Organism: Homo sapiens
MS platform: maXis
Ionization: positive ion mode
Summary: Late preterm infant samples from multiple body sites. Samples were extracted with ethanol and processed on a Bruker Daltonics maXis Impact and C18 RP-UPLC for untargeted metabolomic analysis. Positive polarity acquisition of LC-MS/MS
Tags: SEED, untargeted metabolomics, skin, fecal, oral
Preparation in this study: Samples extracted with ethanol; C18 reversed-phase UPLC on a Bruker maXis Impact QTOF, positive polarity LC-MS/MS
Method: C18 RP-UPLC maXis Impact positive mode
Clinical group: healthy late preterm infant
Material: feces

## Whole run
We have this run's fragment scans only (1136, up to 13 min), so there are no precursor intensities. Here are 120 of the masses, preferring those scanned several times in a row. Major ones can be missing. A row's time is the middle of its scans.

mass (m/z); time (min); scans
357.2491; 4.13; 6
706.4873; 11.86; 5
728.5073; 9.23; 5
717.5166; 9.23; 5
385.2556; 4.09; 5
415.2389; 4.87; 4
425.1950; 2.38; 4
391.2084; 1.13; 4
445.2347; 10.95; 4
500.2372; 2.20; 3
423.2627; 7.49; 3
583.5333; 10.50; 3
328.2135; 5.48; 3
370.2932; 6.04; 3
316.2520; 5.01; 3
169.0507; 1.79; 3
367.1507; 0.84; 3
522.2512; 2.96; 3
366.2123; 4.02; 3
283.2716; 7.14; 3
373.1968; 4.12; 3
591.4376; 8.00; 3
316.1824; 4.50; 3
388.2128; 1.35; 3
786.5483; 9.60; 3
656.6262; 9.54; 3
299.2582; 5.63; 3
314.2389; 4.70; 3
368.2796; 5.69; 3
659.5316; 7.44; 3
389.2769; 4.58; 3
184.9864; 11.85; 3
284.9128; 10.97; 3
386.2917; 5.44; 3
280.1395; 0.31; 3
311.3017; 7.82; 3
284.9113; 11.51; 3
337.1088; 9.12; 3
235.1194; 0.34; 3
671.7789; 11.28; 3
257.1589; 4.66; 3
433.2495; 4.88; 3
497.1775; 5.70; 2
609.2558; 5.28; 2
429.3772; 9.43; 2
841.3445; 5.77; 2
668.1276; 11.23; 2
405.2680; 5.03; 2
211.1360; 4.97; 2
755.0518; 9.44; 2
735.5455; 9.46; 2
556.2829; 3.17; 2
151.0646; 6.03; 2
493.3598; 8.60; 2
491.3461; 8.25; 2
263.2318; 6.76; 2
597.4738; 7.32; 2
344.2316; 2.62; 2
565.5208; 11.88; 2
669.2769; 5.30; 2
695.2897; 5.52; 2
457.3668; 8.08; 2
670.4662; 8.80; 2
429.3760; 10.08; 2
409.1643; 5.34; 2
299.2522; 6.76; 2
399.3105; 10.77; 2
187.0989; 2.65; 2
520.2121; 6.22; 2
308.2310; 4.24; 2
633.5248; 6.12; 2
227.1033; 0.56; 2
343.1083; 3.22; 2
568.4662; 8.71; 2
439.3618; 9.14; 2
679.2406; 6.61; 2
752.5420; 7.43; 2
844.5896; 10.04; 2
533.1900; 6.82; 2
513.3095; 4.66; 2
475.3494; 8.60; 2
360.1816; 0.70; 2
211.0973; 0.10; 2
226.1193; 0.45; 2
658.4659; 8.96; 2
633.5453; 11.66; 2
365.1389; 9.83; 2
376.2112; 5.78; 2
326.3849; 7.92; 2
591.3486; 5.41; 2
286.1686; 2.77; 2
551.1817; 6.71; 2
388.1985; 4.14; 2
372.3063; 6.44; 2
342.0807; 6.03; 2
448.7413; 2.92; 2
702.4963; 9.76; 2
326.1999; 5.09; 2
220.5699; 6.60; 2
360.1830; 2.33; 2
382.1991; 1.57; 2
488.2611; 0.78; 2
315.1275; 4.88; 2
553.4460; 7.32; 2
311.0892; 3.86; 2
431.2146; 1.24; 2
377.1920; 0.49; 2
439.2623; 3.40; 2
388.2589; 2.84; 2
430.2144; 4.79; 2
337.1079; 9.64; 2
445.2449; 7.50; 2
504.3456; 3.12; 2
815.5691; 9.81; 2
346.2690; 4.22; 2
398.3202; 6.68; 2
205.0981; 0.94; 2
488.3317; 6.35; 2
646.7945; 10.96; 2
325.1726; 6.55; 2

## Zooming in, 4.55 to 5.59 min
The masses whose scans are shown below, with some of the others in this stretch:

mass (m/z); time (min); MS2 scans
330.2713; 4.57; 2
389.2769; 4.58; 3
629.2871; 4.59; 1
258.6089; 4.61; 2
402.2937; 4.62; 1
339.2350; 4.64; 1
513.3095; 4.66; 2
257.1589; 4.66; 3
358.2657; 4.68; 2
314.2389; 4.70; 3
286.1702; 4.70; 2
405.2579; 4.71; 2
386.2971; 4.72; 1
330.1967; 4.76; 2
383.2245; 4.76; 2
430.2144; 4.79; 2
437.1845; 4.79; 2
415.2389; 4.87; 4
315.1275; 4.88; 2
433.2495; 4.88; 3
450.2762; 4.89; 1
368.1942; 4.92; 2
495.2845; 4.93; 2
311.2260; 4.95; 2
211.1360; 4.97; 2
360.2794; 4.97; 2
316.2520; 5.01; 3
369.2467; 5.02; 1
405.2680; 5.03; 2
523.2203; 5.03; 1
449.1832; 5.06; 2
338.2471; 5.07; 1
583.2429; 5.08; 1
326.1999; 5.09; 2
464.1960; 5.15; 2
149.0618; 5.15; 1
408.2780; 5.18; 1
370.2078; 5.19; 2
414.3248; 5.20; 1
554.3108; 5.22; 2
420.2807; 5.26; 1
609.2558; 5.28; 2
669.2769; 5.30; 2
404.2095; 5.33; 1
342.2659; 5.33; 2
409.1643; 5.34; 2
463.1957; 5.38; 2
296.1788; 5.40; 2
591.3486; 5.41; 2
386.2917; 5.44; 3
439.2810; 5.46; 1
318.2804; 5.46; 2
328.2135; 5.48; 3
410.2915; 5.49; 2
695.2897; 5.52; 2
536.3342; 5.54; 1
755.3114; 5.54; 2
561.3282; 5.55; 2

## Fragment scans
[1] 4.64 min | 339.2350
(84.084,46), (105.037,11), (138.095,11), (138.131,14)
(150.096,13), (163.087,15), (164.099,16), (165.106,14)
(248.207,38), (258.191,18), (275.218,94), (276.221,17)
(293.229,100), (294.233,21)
Tentative composition C21H32NaO2+. This ion alone may not settle the call. Much of the strong signal is not assigned to this ion.

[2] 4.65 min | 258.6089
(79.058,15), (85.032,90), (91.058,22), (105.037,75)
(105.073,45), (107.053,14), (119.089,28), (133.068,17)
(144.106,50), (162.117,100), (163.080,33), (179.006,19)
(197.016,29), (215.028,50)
No annotation.

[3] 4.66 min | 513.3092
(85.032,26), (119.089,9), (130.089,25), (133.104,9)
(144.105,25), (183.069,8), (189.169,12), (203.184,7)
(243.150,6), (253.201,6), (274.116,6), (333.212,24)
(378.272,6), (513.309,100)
Tentative composition C26H45N2O6S+. Estimated probability 0.56.
Peak assignments: m/z 119.089 C6H15S+ | m/z 189.169 C11H25S+ | m/z 203.184 C12H27S+ | m/z 243.150 C15H19N2O+ | m/z 253.201 C16H29S+ | m/z 378.272 C19H40NO4S+ (loss of C7H5NO2) | m/z 513.309 C26H45N2O6S+ (precursor)
Structure candidates for C26H44N2O6S [M+H]+, most likely first: CCCCCCCC=CC=CC=CC(CC(=O)OC(CC(=O)[O-])C[N+](C)(C)C)SCC(N)C(=O)O (in silico) (15%) | other (85%)

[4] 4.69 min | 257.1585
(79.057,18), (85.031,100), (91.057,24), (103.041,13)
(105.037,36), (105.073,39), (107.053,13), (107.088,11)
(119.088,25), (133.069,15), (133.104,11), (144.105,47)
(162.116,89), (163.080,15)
By mass alone: 107.088 C8H11+.

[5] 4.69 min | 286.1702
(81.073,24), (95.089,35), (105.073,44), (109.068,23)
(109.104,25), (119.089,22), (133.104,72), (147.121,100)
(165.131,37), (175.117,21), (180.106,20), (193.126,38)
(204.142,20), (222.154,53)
Losses from the precursor: CH2O2 + H2O to 222.154.

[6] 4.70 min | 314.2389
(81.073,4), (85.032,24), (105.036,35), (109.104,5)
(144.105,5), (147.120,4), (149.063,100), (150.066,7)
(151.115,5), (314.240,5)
Tentative composition C18H33O4+. The selected precursor is its M+1 isotope peak.

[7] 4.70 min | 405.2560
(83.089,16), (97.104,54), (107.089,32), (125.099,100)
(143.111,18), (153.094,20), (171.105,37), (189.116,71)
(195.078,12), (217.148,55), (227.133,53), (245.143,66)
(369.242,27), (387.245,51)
Tentative composition C20H37O8+.

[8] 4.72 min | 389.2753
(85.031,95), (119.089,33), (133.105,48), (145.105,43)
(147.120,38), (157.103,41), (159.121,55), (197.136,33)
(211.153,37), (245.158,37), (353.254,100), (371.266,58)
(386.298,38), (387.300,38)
Tentative composition C24H37O4+. A better scan would help confirm this. Much of the strong signal is not assigned to this ion.

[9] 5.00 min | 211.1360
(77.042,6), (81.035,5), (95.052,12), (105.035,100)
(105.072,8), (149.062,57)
C12H19O3+; most likely C12H18O3 as [M+H]+. No structure assigned. A better scan would help confirm this. Estimated probability 0.71.
Peak assignments: m/z 81.035 C5H5O+ (loss of C7H14O2) | m/z 105.035 C7H5O+ | m/z 105.072 C8H9+ (loss of C4H10O3) | m/z 149.062 C9H9O2+

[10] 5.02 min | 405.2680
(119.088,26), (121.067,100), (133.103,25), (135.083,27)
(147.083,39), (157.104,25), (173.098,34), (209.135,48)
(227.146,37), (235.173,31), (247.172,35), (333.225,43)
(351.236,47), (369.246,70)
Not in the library, but it fragments like 3-Dehydrocholic acid (CC(CCC(=O)O)C1CCC2C3C(O)CC4CC(=O)CCC4(C)C3CC(O)C12C) offset by -2.0157 = -H2. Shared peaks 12, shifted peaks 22. Ion C24H37O5+, neutral C24H36O5. The formula is firmer than the structure.
Peak assignments: m/z 119.088 C9H11+ | m/z 121.067 C8H9O+ | m/z 133.103 C10H13+ | m/z 147.083 C10H11O+ | m/z 157.104 C12H13+ | m/z 173.098 C12H13O+ | m/z 209.135 C16H17+ | m/z 227.146 C16H19O+ (loss of C8H18O4) | m/z 247.172 C16H23O2+ (loss of C8H14O3) | m/z 333.225 C24H29O+ | m/z 351.236 C24H31O2+ (loss of 3 H2O) | m/z 369.246 C24H33O3+ (loss of 2 H2O)

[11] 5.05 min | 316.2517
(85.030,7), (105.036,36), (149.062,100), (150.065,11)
Tentative composition C17H34NO4+. Estimated probability 0.69.
Peak assignments: m/z 85.030 C4H5O2+ | m/z 105.036 C7H5O+ | m/z 149.062 C9H9O2+

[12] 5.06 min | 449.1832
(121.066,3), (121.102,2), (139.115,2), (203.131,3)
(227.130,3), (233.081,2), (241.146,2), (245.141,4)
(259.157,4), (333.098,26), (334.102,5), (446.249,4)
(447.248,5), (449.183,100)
Tentative composition C21H30NaO9+. A better scan would help confirm this. Estimated probability 0.81.
Peak assignments: m/z 121.066 C8H9O+ | m/z 121.102 C9H13+ | m/z 203.131 C10H19O4+ | m/z 227.130 C12H19O4+ | m/z 245.141 C12H21O5+ | m/z 333.098 C15H18NaO7+ (loss of C6H12O2) | m/z 449.183 C21H30NaO9+ (precursor)

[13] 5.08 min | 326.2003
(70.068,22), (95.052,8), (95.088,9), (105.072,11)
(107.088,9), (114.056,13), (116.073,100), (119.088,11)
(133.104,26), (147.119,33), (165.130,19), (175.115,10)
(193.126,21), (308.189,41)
C17H28NO5+; most likely C17H27NO5 as [M+H]+. No structure assigned. Estimated probability 0.87. Likely class: Carboxylic acids and derivatives. A better scan would help confirm this.
Peak assignments: m/z 95.052 C6H7O+ | m/z 95.088 C7H11+ | m/z 105.072 C8H9+ | m/z 107.088 C8H11+ | m/z 114.056 C5H8NO2+ | m/z 116.073 C5H10NO2+ | m/z 119.088 C9H11+ | m/z 133.104 C10H13+ (loss of C7H15NO5) | m/z 147.119 C11H15+ (loss of C6H13NO5) | m/z 165.130 C11H17O+ (loss of C6H11NO4) | m/z 308.189 C17H26NO4+ (loss of H2O)

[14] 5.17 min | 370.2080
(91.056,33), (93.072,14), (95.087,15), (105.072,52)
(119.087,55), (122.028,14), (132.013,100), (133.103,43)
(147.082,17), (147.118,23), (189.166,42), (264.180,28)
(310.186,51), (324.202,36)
C19H32NO4S+; most likely C19H31NO4S as [M+H]+. No structure assigned. Estimated probability 0.84. Likely class: Carboxylic acids and derivatives.
Peak assignments: m/z 93.072 C7H9+ | m/z 95.087 C7H11+ | m/z 119.087 C9H11+ | m/z 122.028 C3H8NO2S+ | m/z 132.013 C4H6NO2S+ | m/z 133.103 C10H13+ | m/z 147.082 C10H11O+ | m/z 147.118 C11H15+ | m/z 189.166 C14H21+ (loss of C5H11NO4S) | m/z 264.180 C16H26NS+ (loss of C3H6O4) | m/z 310.186 C17H28NO2S+ (loss of C2H4O2) | m/z 324.202 C18H30NO2S+ (loss of CH2O2)

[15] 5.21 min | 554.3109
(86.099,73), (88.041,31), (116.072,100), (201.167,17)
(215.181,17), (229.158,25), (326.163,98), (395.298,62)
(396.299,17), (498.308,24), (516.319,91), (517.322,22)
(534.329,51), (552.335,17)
By mass alone: 116.072 C5H10NO2+, 88.041 C3H6NO2+, 86.099 C5H12N+.

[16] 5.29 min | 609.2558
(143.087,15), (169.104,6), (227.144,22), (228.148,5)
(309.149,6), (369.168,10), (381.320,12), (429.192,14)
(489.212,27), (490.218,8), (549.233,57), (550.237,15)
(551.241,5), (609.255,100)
C28H42NaO13+; most likely C28H42O13 as [M+Na]+. No structure assigned. A better scan would help confirm this. Estimated probability 0.90.
Peak assignments: m/z 143.087 C11H11+ | m/z 169.104 C13H13+ | m/z 369.168 C20H26NaO5+ | m/z 429.192 C22H30NaO7+ (loss of C6H12O6) | m/z 549.233 C26H38NaO11+ (loss of C2H4O2) | m/z 609.255 C28H42NaO13+ (precursor)

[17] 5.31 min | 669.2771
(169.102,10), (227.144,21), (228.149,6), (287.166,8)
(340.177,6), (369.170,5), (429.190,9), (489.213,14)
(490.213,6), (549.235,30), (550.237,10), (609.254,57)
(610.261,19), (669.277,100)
Tentative composition C30H46NaO15+. A better scan would help confirm this. Estimated probability 0.73.
Peak assignments: m/z 169.102 C13H13+ | m/z 369.170 C20H26NaO5+ | m/z 429.190 C22H30NaO7+ | m/z 489.213 C24H34NaO9+ (loss of C6H12O6) | m/z 609.254 C28H42NaO13+ (loss of C2H4O2) | m/z 669.277 C30H46NaO15+ (precursor)

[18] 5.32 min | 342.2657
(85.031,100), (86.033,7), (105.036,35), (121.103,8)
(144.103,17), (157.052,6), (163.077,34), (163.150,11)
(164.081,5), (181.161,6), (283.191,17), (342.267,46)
A weak lead: CAR 12:1, C19H36NO4, [M]+. Estimated probability 0.63.
Peak assignments: m/z 85.031 C4H5O2+ | m/z 105.036 C7H5O+ | m/z 121.103 C9H13+ | m/z 144.103 C7H14NO2+ (loss of C12H22O2) | m/z 157.052 C7H9O4+ (loss of C12H27N) | m/z 163.077 C10H11O2+ | m/z 163.150 C12H19+ (loss of C7H17NO4) | m/z 181.161 C12H21O+ (loss of C7H15NO3) | m/z 283.191 C16H27O4+ (loss of C3H9N) | m/z 342.267 C19H36NO4+ (precursor)

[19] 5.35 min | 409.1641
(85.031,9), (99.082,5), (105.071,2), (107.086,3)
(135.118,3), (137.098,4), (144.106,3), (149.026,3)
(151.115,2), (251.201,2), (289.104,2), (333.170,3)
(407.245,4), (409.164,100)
Tentative composition C22H26NaO6+. Estimated probability 0.55.
Peak assignments: m/z 85.031 C4H5O2+ | m/z 99.082 C6H11O+ | m/z 105.071 C8H9+ | m/z 135.118 C10H15+ | m/z 137.098 C9H13O+ | m/z 149.026 C8H5O3+ | m/z 409.164 C22H26NaO6+ (precursor)
Structure candidates for C22H26O6 [M+Na]+, most likely first: 1,4-bis(3,4-dimethoxyphenyl)-2,3-dimethylbutane-1,4-dione, COc1ccc(C(=O)C(C)C(C)C(=O)c2ccc(OC)c(OC)c2)cc1OC (12%) | CCOc1cccc(OCC)c1C(=O)C=Cc1c(OC)cc(OC)cc1OC (5%) | other (83%)

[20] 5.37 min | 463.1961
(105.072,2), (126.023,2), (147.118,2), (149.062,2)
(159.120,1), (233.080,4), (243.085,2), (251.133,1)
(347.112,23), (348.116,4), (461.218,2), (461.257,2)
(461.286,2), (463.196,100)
Tentative composition C22H32NaO9+. Estimated probability 0.62.
Peak assignments: m/z 105.072 C8H9+ | m/z 147.118 C11H15+ | m/z 149.062 C9H9O2+ | m/z 347.112 C16H20NaO7+ (loss of C6H12O2) | m/z 463.196 C22H32NaO9+ (precursor)

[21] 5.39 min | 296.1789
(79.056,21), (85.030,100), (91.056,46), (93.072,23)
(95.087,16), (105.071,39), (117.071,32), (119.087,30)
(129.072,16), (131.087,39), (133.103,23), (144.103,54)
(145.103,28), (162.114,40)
By mass alone: 117.071 C9H9+, 95.087 C7H11+, 93.072 C7H9+, 85.030 C4H5O2+, 79.056 C6H7+.

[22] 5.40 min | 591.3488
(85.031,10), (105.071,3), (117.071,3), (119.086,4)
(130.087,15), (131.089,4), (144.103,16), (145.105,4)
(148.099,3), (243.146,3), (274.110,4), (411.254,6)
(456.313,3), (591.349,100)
C32H51N2O6S+; most likely C32H50N2O6S as [M+H]+. No structure assigned. Estimated probability 0.76.
Peak assignments: m/z 85.031 C4H5O2+ | m/z 105.071 C8H9+ | m/z 117.071 C9H9+ | m/z 119.086 C9H11+ | m/z 130.087 C6H12NO2+ | m/z 144.103 C7H14NO2+ | m/z 148.099 C6H14NO3+ | m/z 243.146 C13H23O2S+

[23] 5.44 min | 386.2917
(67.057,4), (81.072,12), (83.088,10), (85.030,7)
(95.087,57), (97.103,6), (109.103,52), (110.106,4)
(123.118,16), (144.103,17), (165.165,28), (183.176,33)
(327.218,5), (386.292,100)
C21H40NO5+; most likely C21H39NO5 as [M+H]+. No structure assigned. Estimated probability 0.85.
Peak assignments: m/z 81.072 C6H9+ | m/z 83.088 C6H11+ | m/z 85.030 C4H5O2+ | m/z 95.087 C7H11+ | m/z 97.103 C7H13+ | m/z 109.103 C8H13+ | m/z 123.118 C9H15+ | m/z 144.103 C7H14NO2+ | m/z 165.165 C12H21+ | m/z 183.176 C12H23O+ | m/z 327.218 C18H31O5+ (loss of C3H9N) | m/z 386.292 C21H40NO5+ (precursor)

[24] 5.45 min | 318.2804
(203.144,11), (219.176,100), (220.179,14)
Composition C21H36NO+; not identified further. Estimated probability 1.00.
Peak assignments: m/z 203.144 C14H19O+ (loss of C7H17N) | m/z 219.176 C15H23O+ (loss of C6H13N)

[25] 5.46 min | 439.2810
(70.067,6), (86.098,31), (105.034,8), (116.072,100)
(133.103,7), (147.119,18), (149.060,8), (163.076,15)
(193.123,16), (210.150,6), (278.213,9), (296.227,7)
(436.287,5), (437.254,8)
Tentative composition C23H39N2O6+. Estimated probability 0.86.
Peak assignments: m/z 70.067 C4H8N+ | m/z 86.098 C5H12N+ | m/z 105.034 C7H5O+ | m/z 116.072 C5H10NO2+ | m/z 133.103 C10H13+ | m/z 147.119 C11H15+ | m/z 149.060 C9H9O2+ | m/z 163.076 C10H11O2+ | m/z 193.123 C12H17O2+ | m/z 210.150 C12H20NO2+ | m/z 278.213 C17H28NO2+ (loss of C6H11NO4)
Structure candidates for C23H38N2O6 [M+H]+, most likely first: CCC(C)C(NC(=O)CC1CCC(=O)C1CCCCCO)C(=O)N1CCCC1C(=O)O (in silico) (17%) | other (83%)

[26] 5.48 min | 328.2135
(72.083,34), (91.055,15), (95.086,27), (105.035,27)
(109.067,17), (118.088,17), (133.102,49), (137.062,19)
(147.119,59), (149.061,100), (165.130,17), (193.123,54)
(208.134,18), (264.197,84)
Composition C17H30NO5+; not identified further. A better scan would help confirm this. Estimated probability 0.97.
Peak assignments: m/z 72.083 C4H10N+ | m/z 91.055 C7H7+ | m/z 95.086 C7H11+ | m/z 105.035 C7H5O+ | m/z 109.067 C7H9O+ | m/z 118.088 C5H12NO2+ | m/z 133.102 C10H13+ (loss of C7H17NO5) | m/z 137.062 C8H9O2+ (loss of C9H21NO3) | m/z 147.119 C11H15+ (loss of C6H15NO5) | m/z 149.061 C9H9O2+ | m/z 165.130 C11H17O+ (loss of C6H13NO4) | m/z 193.123 C12H17O2+ (loss of C5H13NO3) | m/z 208.134 C12H18NO2+ (loss of C5H12O3) | m/z 264.197 C16H26NO2+ (loss of CH2O2 + H2O)

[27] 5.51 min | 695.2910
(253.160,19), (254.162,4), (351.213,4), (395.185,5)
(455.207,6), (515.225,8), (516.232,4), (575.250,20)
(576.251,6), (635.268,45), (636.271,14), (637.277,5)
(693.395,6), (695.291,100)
Tentative composition C32H48NaO15+. Estimated probability 0.58.
Peak assignments: m/z 395.185 C22H28NaO5+ | m/z 455.207 C24H32NaO7+ | m/z 515.225 C26H36NaO9+ (loss of C6H12O6) | m/z 635.268 C30H44NaO13+ (loss of C2H4O2) | m/z 695.291 C32H48NaO15+ (precursor)

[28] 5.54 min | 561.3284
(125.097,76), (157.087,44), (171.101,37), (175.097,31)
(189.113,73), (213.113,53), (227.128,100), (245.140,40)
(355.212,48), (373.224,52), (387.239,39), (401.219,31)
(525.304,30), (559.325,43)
Tentative composition C28H49O11+.
Peak assignments: m/z 125.097 C8H13O+ | m/z 157.087 C8H13O3+ | m/z 171.101 C9H15O3+ | m/z 175.097 C8H15O4+ | m/z 189.113 C9H17O4+ | m/z 213.113 C11H17O4+ | m/z 227.128 C12H19O4+ | m/z 245.140 C12H21O5+ | m/z 355.212 C19H31O6+ | m/z 373.224 C19H33O7+ (loss of C9H16O4) | m/z 387.239 C20H35O7+ (loss of C8H14O4) | m/z 401.219 C20H33O8+ (loss of C8H16O3) | m/z 525.304 C28H45O9+ (loss of 2 H2O)

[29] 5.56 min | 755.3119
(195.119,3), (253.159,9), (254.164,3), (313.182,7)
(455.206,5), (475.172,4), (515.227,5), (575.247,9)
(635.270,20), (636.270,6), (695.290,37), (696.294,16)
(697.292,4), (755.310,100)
Losses from the precursor: C2H4O2 to 695.290, C6H12O6 to 575.247. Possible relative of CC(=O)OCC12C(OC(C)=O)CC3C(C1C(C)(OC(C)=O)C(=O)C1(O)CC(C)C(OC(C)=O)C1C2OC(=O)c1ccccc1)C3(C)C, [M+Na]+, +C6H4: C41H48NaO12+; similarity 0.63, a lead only.

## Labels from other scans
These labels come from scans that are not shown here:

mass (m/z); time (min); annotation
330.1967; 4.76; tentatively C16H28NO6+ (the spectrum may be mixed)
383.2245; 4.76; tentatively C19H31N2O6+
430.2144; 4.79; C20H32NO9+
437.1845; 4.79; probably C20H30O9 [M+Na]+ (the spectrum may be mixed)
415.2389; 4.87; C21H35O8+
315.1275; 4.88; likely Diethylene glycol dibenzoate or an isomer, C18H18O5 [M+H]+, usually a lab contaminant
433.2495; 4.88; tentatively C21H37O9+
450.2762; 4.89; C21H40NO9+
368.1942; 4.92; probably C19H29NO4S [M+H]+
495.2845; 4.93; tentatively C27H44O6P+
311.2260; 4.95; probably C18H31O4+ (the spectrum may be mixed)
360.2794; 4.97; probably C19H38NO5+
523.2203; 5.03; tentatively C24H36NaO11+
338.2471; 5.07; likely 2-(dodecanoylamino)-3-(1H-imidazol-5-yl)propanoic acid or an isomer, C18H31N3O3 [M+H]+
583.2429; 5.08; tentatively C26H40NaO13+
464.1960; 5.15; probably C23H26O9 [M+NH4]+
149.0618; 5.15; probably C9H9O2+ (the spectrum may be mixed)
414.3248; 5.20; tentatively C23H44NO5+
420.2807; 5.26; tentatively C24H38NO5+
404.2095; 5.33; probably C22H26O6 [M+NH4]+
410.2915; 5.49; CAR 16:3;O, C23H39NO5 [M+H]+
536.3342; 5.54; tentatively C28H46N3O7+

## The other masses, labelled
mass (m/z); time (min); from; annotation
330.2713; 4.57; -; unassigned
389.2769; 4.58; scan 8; tentatively C24H37O4+ (the spectrum may be mixed)
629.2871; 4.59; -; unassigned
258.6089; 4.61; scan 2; unassigned
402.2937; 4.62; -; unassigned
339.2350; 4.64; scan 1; tentatively C21H32NaO2+ (the spectrum may be mixed)
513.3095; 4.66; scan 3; tentatively C26H45N2O6S+
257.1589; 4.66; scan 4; unassigned
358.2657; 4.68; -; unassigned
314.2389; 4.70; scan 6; perhaps an isotope peak of C18H33O4+
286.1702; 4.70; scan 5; unassigned
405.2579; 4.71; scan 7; tentatively C20H37O8+
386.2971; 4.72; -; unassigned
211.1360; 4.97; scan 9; probably C12H18O3 [M+H]+
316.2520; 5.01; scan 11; tentatively C17H34NO4+
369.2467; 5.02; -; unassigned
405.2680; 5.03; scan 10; C24H37O5+
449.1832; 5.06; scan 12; tentatively C21H30NaO9+
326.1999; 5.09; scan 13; probably C17H27NO5 [M+H]+
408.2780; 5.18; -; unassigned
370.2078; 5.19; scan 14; probably C19H31NO4S [M+H]+
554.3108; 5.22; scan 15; unassigned
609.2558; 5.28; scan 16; probably C28H42O13 [M+Na]+
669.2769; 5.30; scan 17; tentatively C30H46NaO15+
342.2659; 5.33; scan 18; tentatively CAR 12:1, C19H36NO4 [M]+
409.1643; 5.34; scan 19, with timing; probably [M+Na]+ of the molecule that gives 404.2095 (C22H26O6)
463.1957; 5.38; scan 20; tentatively C22H32NaO9+
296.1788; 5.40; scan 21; unassigned
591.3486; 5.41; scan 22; probably C32H50N2O6S [M+H]+
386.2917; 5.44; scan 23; probably C21H39NO5 [M+H]+
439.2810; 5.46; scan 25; tentatively C23H39N2O6+
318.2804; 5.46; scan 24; C21H36NO+
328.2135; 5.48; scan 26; probably C17H30NO5+
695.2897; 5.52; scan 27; tentatively C32H48NaO15+
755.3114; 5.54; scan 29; unassigned
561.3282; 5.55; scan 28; tentatively C28H49O11+

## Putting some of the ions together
- At 5.33 min, 2 masses probably come from one molecule, C22H26O6: 404.2095 [M+NH4]+ and 409.1643 [M+Na]+.